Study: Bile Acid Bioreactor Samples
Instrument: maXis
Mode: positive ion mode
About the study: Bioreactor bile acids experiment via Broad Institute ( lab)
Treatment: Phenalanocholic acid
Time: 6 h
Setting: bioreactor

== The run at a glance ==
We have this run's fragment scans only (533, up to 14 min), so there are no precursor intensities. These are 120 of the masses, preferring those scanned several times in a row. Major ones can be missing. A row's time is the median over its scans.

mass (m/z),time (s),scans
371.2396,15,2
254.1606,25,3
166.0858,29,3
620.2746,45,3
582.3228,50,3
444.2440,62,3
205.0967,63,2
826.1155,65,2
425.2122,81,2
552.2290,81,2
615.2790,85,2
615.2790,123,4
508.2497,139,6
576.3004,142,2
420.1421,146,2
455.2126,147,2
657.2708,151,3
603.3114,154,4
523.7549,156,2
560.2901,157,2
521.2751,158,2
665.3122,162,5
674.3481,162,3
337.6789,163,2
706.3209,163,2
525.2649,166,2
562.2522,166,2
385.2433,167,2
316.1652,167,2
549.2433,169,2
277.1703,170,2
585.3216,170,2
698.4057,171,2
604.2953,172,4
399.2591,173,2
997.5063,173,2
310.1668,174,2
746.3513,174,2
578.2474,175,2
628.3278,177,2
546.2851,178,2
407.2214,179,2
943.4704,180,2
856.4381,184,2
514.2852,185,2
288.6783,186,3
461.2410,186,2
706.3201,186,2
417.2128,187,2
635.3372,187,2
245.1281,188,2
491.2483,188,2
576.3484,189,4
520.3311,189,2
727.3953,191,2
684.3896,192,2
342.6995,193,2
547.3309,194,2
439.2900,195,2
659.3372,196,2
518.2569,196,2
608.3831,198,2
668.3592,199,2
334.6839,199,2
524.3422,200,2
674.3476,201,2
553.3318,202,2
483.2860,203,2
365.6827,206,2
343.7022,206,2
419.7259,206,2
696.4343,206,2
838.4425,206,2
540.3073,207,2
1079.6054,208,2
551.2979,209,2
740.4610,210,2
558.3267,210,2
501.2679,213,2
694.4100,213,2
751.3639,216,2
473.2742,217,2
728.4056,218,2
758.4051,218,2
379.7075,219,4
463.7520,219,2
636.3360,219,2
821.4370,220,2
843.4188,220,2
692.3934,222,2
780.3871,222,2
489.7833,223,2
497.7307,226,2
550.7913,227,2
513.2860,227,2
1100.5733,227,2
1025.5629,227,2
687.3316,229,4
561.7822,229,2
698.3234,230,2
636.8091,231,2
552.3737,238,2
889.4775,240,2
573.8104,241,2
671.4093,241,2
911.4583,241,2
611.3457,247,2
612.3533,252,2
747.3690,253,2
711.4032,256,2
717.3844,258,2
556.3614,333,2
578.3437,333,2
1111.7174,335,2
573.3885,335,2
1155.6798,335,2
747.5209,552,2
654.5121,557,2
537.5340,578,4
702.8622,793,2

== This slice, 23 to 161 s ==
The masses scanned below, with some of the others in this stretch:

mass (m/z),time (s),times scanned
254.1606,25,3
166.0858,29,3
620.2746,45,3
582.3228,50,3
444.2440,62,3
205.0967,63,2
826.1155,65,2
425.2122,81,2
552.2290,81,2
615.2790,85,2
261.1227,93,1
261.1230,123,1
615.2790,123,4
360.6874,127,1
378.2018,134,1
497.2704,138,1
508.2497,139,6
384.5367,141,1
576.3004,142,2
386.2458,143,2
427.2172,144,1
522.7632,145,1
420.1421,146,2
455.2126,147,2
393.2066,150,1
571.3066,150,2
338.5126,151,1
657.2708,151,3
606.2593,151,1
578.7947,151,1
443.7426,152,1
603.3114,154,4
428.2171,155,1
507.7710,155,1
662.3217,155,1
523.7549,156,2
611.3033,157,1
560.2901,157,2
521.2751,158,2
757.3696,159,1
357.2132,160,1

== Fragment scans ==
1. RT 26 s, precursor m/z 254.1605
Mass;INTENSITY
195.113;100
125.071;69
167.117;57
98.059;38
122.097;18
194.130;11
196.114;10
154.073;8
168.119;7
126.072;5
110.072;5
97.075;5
Tentatively Verpacamide A, NC(N)=NCCCC1NC(=O)C2CCCN2C1=O or a related isomer (C11H19N5O2, [M+H]+). (p = 0.67). Class: Carboxylic acids and derivatives.
Annotated peaks:
  97.075 = C5H9N2+
  98.059 = C5H8NO+
  110.072 = C5H8N3+
  122.097 = C8H12N+
  125.071 = C6H9N2O+
  154.073 = C5H8N5O+
  167.117 = C9H15N2O+
  194.130 = C10H16N3O+
  195.113 = C10H15N2O2+

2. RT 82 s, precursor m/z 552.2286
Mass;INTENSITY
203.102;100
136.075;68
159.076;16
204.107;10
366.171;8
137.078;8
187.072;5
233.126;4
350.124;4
Tentatively CC(NC(=O)C(N)CC(=O)O)C(=O)NC(Cc1ccc(O)cc1)C(=O)N1CCCC1C(=O)NC(CO)C(=O)O or a related isomer (C24H33N5O10, [M+H]+). (p = 0.54). Class: Polypeptides.
Annotated peaks:
  136.075 = C8H10NO+
  159.076 = C6H11N2O3+
  187.072 = C7H11N2O4+
  203.102 = C8H15N2O4+
  350.124 = C17H20NO7+
  366.171 = C22H24NO4+

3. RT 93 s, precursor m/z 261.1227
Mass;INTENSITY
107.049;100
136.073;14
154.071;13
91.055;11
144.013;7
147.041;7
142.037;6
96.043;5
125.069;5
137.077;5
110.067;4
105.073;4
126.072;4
Likely cyclo(tyrosyl-prolyl), O=C1NC(Cc2ccc(O)cc2)C(=O)N2CCCC12 or a close isomer (C14H16N2O3, [M+H]+). (p = 0.85). Class: Carboxylic acids and derivatives. A better scan would help confirm this.
Annotated peaks:
  91.055 = C7H7+
  96.043 = C5H6NO+
  107.049 = C7H7O+
  125.069 = C6H9N2O+

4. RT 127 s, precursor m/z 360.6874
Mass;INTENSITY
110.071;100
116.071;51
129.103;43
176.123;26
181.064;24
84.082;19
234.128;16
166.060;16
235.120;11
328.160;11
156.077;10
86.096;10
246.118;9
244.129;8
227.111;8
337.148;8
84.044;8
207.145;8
Small ions: 116.071 C5H10NO2+, 86.096 C5H12N+, 84.082 C5H10N+. Commonly read as 84.082 (lysine or pipecolate immonium), though other structures fit. No formula scored well. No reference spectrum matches.

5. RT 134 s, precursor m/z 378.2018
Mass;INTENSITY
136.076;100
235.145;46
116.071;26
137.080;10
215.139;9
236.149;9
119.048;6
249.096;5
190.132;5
Likely Tyr-Val-Pro, CC(C)C(NC(=O)C(N)Cc1ccc(O)cc1)C(=O)N1CCCC1C(=O)O or a close isomer (C19H27N3O5, [M+H]+). (p = 0.76). Class: Carboxylic acids and derivatives.
Annotated peaks:
  116.071 = C5H10NO2+
  119.048 = C8H7O+
  136.076 = C8H10NO+
  190.132 = C11H16N3+
  215.139 = C10H19N2O3+
  235.145 = C13H19N2O2+

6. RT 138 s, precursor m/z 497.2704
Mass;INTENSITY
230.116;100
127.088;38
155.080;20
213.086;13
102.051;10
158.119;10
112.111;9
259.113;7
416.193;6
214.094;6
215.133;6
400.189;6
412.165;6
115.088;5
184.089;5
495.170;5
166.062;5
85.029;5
Tentatively CCC(C)C(NC(=O)C1CCCN1C(=O)CN)C(=O)N1CCCC1C(=O)NC(CC(N)=O)C(=O)O or a related isomer (C22H36N6O7, [M+H]+). (p = 0.51). Class: Polypeptides. A better scan would help confirm this.
Annotated peaks:
  85.029 = C4H5O2+
  112.111 = C7H14N+
  115.088 = C5H11N2O+
  127.088 = C6H11N2O+
  158.119 = C8H16NO2+
  400.189 = C21H26N3O5+
  416.193 = C20H26N5O5+
Candidates for C22H36N6O7 [M+H]+, with the chance of each:
  CCC(C)C(NC(=O)C1CCCN1C(=O)CN)C(=O)N1CCCC1C(=O)NC(CC(N)=O)C(=O)O, p=27%
  CC(C)CC(NC(=O)C1CCCN1C(=O)CN)C(=O)N1CCCC1C(=O)NC(CC(N)=O)C(=O)O (in silico), p=8%
  not listed, p=65%

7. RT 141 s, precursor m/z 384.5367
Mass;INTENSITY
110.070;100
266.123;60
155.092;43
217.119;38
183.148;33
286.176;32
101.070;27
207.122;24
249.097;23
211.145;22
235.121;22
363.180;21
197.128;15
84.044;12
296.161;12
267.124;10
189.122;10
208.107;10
Small ions: 101.070 C4H9N2O+. No formula scored well. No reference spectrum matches.

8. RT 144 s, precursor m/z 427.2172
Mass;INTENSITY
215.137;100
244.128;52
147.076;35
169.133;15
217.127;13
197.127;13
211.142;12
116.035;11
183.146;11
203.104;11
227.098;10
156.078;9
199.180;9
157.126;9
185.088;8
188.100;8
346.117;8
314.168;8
Best ion formula, uncertain: C19H31N4O7+. A better scan would help confirm this. (p = 0.72).
Annotated peaks:
  116.035 = C4H6NO3+
  147.076 = C5H11N2O3+
  169.133 = C9H17N2O+
  197.127 = C10H17N2O2+
  199.180 = C11H23N2O+
  215.137 = C10H19N2O3+
  227.098 = C5H15N4O6+
  244.128 = C10H18N3O4+
  314.168 = C14H24N3O5+

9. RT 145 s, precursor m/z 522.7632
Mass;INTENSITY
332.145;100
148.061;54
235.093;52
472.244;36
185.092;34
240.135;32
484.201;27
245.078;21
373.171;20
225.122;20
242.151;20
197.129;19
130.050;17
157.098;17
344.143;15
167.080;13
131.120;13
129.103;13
No formula scored well. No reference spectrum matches.

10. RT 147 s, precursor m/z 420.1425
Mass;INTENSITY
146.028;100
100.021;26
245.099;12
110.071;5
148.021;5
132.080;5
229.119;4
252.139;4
Ion C16H26N3O8S+, likely [M+H]+ of C16H25N3O8S; structure open. (p = 0.76).
Annotated peaks:
  100.021 = C4H6NS+
  110.071 = C5H8N3+
  132.080 = C9H10N+
  146.028 = C5H8NO2S+
  148.021 = C8H6NS+
  229.119 = C10H17N2O4+

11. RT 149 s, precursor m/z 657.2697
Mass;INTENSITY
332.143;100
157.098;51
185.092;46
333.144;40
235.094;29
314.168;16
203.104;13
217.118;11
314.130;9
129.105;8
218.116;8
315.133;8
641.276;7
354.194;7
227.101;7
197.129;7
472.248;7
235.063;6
Ion C27H41N6O13+, likely [M+H]+ of C27H40N6O13; structure open. A better scan would help confirm this. (p = 0.89).
Annotated peaks:
  157.098 = C7H13N2O2+
  185.092 = C8H13N2O3+
  197.129 = C10H17N2O2+
  218.116 = C13H16NO2+
Candidates for C27H40N6O13 [M+H]+, with the chance of each:
  CC(C)C(NC(=O)C(CC(=O)O)NC(=O)C1CCC(=O)N1)C(=O)N1CCCC1C(=O)NC(CO)C(=O)NC(CCC(=O)O)C(=O)O (in silico), p=18%
  not listed, p=82%

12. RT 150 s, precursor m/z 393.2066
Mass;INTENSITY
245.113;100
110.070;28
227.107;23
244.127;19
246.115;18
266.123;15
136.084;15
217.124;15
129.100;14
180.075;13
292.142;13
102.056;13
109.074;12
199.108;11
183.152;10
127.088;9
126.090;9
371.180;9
Small ions: 102.056 C4H8NO2+. No formula scored well. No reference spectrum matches.

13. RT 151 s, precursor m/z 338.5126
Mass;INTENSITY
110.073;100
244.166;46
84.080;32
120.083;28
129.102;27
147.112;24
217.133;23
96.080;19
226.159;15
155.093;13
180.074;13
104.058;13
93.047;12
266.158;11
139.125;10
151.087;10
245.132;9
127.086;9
Small ions: 84.080 C5H10N+. Commonly read as 84.080 (lysine or pipecolate immonium), though other structures fit. No formula scored well. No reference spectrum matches.

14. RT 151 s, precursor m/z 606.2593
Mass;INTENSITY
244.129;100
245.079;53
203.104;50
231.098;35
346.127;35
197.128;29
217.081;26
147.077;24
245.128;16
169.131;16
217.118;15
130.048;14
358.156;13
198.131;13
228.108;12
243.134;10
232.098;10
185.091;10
Ion C24H40N5O13+, likely [M+H]+ of C24H39N5O13; structure open. (p = 0.77).
Annotated peaks:
  147.077 = C5H11N2O3+
  185.091 = C8H13N2O3+
  197.128 = C10H17N2O2+
  203.104 = C8H15N2O4+
  217.081 = C8H13N2O5+
  217.118 = C9H17N2O4+
  231.098 = C9H15N2O5+
  232.098 = C13H14NO3+
  243.134 = C11H19N2O4+
  244.129 = C10H18N3O4+
  245.128 = C14H17N2O2+
  346.127 = C13H20N3O8+
  358.156 = C10H24N5O9+

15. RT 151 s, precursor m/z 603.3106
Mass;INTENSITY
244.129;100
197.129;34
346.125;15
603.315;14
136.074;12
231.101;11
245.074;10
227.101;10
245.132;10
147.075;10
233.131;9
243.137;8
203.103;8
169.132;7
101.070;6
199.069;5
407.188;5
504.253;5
Likely CC(C)C(N)C(=O)N1CCCC1C(=O)NC(Cc1ccc(O)cc1)C(=O)N1CCCC1C(=O)NC(CCC(N)=O)C(=O)O or a close isomer (C29H42N6O8, [M+H]+). (p = 0.71).
Annotated peaks:
  101.070 = C4H9N2O+
  197.129 = C10H17N2O2+
  244.129 = C10H18N3O4+
  603.315 = C29H43N6O8+ (precursor)

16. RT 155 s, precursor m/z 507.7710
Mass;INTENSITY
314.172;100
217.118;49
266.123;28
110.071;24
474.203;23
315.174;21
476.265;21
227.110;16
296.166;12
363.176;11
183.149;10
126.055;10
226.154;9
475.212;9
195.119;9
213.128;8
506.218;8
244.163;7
No formula scored well. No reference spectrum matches.

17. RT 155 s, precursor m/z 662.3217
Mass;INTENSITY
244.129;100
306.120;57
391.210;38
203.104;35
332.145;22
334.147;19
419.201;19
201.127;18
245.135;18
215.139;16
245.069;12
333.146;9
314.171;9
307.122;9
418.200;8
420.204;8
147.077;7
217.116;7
Ion C29H44N9O9+, likely [M+H]+ of C29H43N9O9; structure open. (p = 0.89). Class: Polypeptides. A better scan would help confirm this.
Annotated peaks:
  147.077 = C5H11N2O3+
  201.127 = C14H17O+
  215.139 = C10H19N2O3+
Candidates for C29H43N9O9 [M+H]+, with the chance of each:
  CC(C)CC(NC(=O)CNC(=O)C(Cc1cnc[nH]1)NC(=O)C1CCC(=O)N1)C(=O)N1CCCC1C(=O)NC(CCC(N)=O)C(=O)O (in silico), p=9%
  CCC(C)C(NC(=O)CNC(=O)C(Cc1cnc[nH]1)NC(=O)C1CCC(=O)N1)C(=O)N1CCCC1C(=O)NC(CCC(N)=O)C(=O)O (in silico), p=7%
  not listed, p=84%

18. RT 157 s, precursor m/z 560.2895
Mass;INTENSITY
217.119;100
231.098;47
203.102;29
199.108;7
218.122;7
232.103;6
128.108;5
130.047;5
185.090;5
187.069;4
Ion C24H42N5O10+, likely [M+H]+ of C24H41N5O10; structure open. (p = 0.92). Class: Polypeptides. A better scan would help confirm this.
Annotated peaks:
  128.108 = C7H14NO+
  199.108 = C9H15N2O3+
  203.102 = C8H15N2O4+
  217.119 = C9H17N2O4+
  231.098 = C9H15N2O5+
Candidates for C24H41N5O10 [M+H]+, with the chance of each:
  CCC(C)C(NC(=O)C(CCC(=O)O)NC(=O)C(N)C(C)O)C(=O)N1CCCC1C(=O)NC(C(=O)O)C(C)O (in silico), p=11%
  CC(C)CC(NC(=O)C(CCC(=O)O)NC(=O)C(N)C(C)O)C(=O)N1CCCC1C(=O)NC(C(=O)O)C(C)O (in silico), p=7%
  not listed, p=82%

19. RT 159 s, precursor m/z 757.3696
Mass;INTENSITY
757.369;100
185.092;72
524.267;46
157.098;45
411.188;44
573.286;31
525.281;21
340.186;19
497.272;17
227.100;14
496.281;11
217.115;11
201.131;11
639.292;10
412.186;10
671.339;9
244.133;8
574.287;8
Ion C32H53N8O13+, likely [M+H]+ of C32H52N8O13; structure open. A better scan would help confirm this. (p = 0.71).
Annotated peaks:
  157.098 = C7H13N2O2+
  185.092 = C8H13N2O3+
  671.339 = C28H47N8O11+
  757.369 = C32H53N8O13+ (precursor)

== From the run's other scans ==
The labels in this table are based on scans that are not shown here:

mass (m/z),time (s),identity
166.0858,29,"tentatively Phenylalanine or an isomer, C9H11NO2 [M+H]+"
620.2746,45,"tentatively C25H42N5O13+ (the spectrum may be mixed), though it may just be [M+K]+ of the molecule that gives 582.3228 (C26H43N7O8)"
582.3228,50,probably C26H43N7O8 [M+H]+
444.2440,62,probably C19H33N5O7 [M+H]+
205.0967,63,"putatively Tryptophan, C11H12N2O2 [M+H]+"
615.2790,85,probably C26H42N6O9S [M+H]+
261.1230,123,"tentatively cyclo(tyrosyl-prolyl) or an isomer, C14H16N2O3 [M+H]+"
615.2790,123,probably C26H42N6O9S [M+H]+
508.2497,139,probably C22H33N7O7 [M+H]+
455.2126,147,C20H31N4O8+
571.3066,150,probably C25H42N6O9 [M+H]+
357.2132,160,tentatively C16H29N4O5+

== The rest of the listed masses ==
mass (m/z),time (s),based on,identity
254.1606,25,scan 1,"tentatively Verpacamide A or an isomer, C11H19N5O2 [M+H]+"
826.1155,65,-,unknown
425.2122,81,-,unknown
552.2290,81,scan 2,"tentatively CC(NC(=O)C(N)CC(=O)O)C(=O)NC(Cc1ccc(O)cc1)C(=O)N1CCCC1C(=O)NC(CO)C(=O)O or an isomer, C24H33N5O10 [M+H]+"
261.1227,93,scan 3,"likely cyclo(tyrosyl-prolyl) or an isomer, C14H16N2O3 [M+H]+"
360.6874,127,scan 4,unknown
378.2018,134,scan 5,"likely Tyr-Val-Pro or an isomer, C19H27N3O5 [M+H]+"
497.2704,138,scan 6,"tentatively CCC(C)C(NC(=O)C1CCCN1C(=O)CN)C(=O)N1CCCC1C(=O)NC(CC(N)=O)C(=O)O or an isomer, C22H36N6O7 [M+H]+"
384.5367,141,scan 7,unknown
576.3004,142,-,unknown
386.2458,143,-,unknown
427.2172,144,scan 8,tentatively C19H31N4O7+
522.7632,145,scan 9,unknown
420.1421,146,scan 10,probably C16H25N3O8S [M+H]+
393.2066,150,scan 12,unknown
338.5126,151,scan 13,unknown
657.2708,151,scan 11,probably C27H40N6O13 [M+H]+
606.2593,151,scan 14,probably C24H39N5O13 [M+H]+
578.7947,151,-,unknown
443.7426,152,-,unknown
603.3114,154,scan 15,"likely CC(C)C(N)C(=O)N1CCCC1C(=O)NC(Cc1ccc(O)cc1)C(=O)N1CCCC1C(=O)NC(CCC(N)=O)C(=O)O or an isomer, C29H42N6O8 [M+H]+"
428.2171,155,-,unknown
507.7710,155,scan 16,unknown
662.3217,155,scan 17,probably C29H43N9O9 [M+H]+
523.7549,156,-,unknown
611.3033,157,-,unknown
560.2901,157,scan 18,probably C24H41N5O10 [M+H]+
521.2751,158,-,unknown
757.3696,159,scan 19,probably C32H52N8O13 [M+H]+